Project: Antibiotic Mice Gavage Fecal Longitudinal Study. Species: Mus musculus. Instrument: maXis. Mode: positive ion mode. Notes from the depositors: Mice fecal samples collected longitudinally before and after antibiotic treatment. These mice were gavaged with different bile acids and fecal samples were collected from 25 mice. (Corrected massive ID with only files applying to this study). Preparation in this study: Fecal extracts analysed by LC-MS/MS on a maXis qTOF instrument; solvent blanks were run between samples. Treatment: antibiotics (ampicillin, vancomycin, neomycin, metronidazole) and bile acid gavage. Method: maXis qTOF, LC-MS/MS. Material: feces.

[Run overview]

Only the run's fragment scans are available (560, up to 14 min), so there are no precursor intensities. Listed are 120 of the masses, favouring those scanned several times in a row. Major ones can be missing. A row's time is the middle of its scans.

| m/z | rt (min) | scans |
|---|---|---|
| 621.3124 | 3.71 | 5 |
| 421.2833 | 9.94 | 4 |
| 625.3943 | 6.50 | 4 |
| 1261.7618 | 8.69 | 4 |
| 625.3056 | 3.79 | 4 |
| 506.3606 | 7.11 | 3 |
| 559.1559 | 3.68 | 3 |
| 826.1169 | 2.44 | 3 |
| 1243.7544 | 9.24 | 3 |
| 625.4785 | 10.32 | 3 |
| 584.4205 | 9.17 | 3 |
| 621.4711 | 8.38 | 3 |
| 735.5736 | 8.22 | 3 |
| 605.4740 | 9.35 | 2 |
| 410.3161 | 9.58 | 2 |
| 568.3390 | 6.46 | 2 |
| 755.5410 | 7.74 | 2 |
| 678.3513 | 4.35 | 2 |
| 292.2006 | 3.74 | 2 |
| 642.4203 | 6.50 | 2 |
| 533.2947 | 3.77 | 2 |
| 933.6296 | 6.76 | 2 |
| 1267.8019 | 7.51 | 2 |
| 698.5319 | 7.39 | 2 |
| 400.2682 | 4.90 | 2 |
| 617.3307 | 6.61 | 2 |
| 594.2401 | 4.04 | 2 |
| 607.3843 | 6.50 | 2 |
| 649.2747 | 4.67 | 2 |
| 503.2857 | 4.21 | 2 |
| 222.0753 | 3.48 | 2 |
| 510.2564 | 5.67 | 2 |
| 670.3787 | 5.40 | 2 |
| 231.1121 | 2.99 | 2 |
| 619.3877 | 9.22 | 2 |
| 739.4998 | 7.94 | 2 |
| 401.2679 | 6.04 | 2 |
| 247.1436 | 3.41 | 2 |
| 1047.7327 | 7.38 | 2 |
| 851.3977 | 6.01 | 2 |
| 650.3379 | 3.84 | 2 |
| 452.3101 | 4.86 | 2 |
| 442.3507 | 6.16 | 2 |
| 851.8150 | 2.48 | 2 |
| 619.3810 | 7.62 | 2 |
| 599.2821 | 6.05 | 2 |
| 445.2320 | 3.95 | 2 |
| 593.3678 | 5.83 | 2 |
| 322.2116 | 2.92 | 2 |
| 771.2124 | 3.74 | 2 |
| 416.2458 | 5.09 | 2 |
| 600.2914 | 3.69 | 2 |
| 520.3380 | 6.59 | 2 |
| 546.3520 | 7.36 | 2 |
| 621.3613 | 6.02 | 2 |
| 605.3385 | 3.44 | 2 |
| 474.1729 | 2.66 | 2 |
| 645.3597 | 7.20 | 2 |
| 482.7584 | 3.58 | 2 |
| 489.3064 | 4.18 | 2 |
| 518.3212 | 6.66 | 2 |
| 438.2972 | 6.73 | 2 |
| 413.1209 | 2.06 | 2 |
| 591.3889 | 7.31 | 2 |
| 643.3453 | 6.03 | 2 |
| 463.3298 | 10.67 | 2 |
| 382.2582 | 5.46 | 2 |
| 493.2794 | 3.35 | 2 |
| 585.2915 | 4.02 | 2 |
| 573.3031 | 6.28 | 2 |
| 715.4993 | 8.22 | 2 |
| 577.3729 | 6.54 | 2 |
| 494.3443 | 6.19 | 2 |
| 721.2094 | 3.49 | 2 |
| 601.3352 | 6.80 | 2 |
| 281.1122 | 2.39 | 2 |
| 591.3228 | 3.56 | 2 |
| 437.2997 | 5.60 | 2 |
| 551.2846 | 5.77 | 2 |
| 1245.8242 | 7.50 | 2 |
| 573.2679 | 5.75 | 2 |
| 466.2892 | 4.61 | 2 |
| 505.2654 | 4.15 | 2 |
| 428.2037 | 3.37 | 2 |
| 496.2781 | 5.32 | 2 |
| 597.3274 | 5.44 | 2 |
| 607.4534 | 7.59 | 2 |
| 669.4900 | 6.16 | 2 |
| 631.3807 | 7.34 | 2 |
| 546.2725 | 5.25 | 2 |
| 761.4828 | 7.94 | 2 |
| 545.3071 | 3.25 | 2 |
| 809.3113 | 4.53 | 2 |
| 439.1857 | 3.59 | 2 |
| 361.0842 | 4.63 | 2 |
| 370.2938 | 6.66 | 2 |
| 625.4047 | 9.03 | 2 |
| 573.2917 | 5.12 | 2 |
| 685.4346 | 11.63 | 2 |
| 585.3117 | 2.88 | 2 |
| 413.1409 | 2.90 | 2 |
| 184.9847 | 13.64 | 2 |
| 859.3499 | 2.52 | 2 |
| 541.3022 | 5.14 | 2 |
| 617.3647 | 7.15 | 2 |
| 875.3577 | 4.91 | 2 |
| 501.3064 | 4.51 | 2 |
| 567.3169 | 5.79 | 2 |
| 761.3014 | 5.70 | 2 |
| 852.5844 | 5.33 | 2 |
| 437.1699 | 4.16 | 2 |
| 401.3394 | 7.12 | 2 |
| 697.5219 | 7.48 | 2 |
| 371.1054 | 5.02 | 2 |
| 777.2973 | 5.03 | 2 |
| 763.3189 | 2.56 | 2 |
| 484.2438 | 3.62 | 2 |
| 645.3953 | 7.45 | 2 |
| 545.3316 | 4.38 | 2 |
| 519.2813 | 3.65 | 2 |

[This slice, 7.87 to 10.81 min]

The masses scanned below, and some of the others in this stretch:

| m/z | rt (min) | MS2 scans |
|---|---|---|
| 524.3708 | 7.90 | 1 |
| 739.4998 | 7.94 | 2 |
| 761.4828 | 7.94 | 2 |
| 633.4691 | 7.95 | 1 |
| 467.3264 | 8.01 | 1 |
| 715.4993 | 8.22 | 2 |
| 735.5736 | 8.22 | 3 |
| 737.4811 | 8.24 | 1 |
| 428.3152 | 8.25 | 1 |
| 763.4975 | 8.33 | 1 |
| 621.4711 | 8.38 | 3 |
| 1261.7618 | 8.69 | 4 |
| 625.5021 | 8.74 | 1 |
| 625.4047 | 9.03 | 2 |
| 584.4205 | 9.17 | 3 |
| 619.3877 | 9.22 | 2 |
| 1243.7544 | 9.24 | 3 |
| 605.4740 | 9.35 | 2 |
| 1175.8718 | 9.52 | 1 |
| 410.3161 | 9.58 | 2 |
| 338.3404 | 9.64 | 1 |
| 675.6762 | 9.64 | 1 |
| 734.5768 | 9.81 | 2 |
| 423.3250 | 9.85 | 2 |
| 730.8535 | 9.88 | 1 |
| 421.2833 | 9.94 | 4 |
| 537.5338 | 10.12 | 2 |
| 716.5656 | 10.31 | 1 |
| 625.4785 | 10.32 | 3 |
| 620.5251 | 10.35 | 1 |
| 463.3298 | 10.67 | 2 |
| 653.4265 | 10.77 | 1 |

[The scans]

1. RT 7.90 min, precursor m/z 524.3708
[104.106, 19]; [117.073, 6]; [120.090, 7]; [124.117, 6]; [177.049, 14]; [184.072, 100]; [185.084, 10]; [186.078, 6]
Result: Lipid: LPC 18:0 (C26H54NO7P, [M+H]+).
Fragment ions:
  104.106: C5H14NO+
  184.072: C5H15NO4P+

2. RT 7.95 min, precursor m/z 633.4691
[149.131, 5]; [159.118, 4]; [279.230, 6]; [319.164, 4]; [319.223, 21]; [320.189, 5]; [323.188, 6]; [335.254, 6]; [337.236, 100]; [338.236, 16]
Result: The ion is C36H66NaO7+.
Fragment ions:
  149.131: C11H17+
  279.230: C18H31O2+
  319.223: C18H32NaO3+
  337.236: C20H33O4+

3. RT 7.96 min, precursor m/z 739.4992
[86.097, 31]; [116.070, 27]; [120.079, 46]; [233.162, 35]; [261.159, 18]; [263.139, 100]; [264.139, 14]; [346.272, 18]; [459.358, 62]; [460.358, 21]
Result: C42H67N4O7+; most likely C42H66N4O7 as [M+H]+. No structure assigned.
Fragment ions:
  116.070: C5H10NO2+
  120.079: C8H10N+
  261.159: C15H21N2O2+
  346.272: C22H36NO2+
  459.358: C33H47O+

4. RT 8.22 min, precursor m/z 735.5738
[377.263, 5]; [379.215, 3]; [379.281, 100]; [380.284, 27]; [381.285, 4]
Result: The ion is C42H80NaO8+.
Fragment ions:
  377.263: C21H38NaO4+

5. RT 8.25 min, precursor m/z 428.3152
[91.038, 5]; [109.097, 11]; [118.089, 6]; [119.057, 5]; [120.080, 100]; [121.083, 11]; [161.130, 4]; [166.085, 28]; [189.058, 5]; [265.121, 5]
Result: C27H42NO3+; most likely C27H41NO3 as [M+H]+. No structure assigned.
Fragment ions:
  91.038: C3H7O3+
  120.080: C8H10N+
  161.130: C12H17+
  166.085: C9H12NO2+

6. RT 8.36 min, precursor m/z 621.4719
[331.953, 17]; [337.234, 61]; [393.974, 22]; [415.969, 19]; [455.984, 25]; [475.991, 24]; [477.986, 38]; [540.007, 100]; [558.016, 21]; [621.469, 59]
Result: Ion formula probably C35H66NaO7+. This scan alone may not settle the call. Much of the strong signal is not assigned to this ion.

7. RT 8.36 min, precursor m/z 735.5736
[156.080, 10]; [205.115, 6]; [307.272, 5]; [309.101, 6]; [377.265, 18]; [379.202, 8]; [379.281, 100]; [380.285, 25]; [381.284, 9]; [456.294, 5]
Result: Ion formula probably C42H80NaO8+.

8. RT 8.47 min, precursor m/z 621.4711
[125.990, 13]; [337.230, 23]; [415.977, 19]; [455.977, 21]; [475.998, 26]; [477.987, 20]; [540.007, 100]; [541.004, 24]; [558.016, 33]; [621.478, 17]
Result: Ion formula probably C35H66NaO7+. This scan alone may not settle the call. Much of the strong signal is not assigned to this ion.

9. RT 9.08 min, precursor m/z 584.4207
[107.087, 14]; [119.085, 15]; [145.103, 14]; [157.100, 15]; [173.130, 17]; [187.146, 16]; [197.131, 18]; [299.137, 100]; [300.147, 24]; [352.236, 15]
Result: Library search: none. No formula scored well. Small ions: 157.100 C12H13+, 119.085 C9H11+.

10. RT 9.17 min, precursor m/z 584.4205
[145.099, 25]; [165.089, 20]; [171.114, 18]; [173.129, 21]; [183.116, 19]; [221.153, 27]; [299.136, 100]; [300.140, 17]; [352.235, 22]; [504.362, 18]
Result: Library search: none. No formula scored well.

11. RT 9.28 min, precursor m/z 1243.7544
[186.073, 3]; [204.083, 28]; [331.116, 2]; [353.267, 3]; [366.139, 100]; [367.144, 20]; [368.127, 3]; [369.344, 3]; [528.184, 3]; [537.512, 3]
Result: Ion formula probably C60H111N2O24+. This scan alone may not settle the call.
Candidates for C60H110N2O24 [M+H]+, with the chance of each:
  GA1 t18:0/16:1, CCCCCCCCCC=CCCCCC(=O)NC(COC1OC(CO)C(OC2OC(CO)C(OC3OC(CO)C(O)C(OC4OC(CO)C(O)C(O)C4O)C3NC(C)=O)C(O)C2O)C(O)C1O)C(O)C(O)CCCCCCCCCCCCCC: 9%
  Gb4Cer t18:0/16:1, CCCCCCC=CCCCCCCCC(=O)NC(COC1OC(CO)C(OC2OC(CO)C(OC3OC(CO)C(O)C(OC4OC(CO)C(O)C(O)C4NC(C)=O)C3O)C(O)C2O)C(O)C1O)C(O)C(O)CCCCCCCCCCCCCC: 6%
  iGb4Cer t18:0/16:1, CCCCCCC=CCCCCCCCC(=O)NC(COC1OC(CO)C(OC2OC(CO)C(O)C(OC3OC(CO)C(O)C(OC4OC(CO)C(O)C(O)C4NC(C)=O)C3O)C2O)C(O)C1O)C(O)C(O)CCCCCCCCCCCCCC: 3%
  something else: 82%

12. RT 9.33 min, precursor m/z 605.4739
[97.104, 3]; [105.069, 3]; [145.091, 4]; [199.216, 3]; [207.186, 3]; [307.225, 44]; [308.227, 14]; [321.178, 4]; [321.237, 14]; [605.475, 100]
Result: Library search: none. No formula scored well. Small ions: 105.069 C8H9+.

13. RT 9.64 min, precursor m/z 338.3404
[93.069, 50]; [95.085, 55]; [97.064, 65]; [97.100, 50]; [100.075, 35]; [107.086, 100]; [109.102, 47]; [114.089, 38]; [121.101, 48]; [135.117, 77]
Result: Tentatively the lipid FA 22:1 amide (C22H43NO, [M+H]+).
Fragment ions:
  93.069: C7H9+
  95.085: C7H11+
  97.064: C6H9O+
  97.100: C7H13+
  100.075: C5H10NO+
  107.086: C8H11+
  121.101: C9H13+
  135.117: C10H15+

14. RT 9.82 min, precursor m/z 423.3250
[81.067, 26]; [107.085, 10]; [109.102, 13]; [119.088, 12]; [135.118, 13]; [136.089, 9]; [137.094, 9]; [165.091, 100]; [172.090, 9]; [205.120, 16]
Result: The ion is C29H43O2+.

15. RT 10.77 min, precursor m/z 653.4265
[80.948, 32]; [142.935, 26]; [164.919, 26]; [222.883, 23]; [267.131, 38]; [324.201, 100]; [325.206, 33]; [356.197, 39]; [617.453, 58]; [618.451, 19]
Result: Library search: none. No formula scored well.

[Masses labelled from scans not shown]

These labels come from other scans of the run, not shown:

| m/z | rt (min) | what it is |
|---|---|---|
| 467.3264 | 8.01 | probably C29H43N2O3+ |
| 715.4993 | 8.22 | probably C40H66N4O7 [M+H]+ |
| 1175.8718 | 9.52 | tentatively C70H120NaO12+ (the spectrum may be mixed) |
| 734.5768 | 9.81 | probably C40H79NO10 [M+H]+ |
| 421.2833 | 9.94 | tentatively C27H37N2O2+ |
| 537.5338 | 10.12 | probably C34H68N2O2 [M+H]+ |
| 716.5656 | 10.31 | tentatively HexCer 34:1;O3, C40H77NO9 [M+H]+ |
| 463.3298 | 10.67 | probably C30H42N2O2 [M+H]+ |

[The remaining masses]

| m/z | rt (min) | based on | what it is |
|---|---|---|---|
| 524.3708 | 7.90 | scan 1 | LPC 18:0, C26H54NO7P [M+H]+ |
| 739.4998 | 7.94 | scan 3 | probably C42H66N4O7 [M+H]+ |
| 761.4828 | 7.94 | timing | probably [M+Na]+ of the molecule that gives 739.4998 (C42H66N4O7) |
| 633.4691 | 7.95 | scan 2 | C36H66NaO7+ |
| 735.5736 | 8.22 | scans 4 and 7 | C42H80NaO8+ |
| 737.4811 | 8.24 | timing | probably [M+Na]+ of the molecule that gives 715.4993 (C40H66N4O7) |
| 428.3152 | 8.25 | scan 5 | probably C27H41NO3 [M+H]+ |
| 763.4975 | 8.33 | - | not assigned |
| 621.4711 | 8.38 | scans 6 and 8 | tentatively C35H66NaO7+ (the spectrum may be mixed) |
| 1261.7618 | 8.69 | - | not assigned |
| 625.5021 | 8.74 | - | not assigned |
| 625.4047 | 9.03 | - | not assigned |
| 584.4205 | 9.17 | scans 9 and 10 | not assigned |
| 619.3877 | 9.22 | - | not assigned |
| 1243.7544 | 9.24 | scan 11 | tentatively C60H111N2O24+ |
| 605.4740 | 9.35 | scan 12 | not assigned |
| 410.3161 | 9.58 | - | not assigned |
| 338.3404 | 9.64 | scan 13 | tentatively FA 22:1 amide, C22H43NO [M+H]+, usually a lab contaminant |
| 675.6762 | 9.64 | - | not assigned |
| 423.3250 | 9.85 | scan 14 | probably C29H43O2+ |
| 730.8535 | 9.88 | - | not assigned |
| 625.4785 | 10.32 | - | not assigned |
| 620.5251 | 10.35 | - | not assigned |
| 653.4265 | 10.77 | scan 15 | not assigned |

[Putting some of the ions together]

- At 7.94 min, 2 masses probably come from one molecule, C42H66N4O7: 739.4998 [M+H]+ and 761.4828 [M+Na]+.
- At 8.22 min, 2 masses probably come from one molecule, C40H66N4O7: 715.4993 [M+H]+ and 737.4811 [M+Na]+.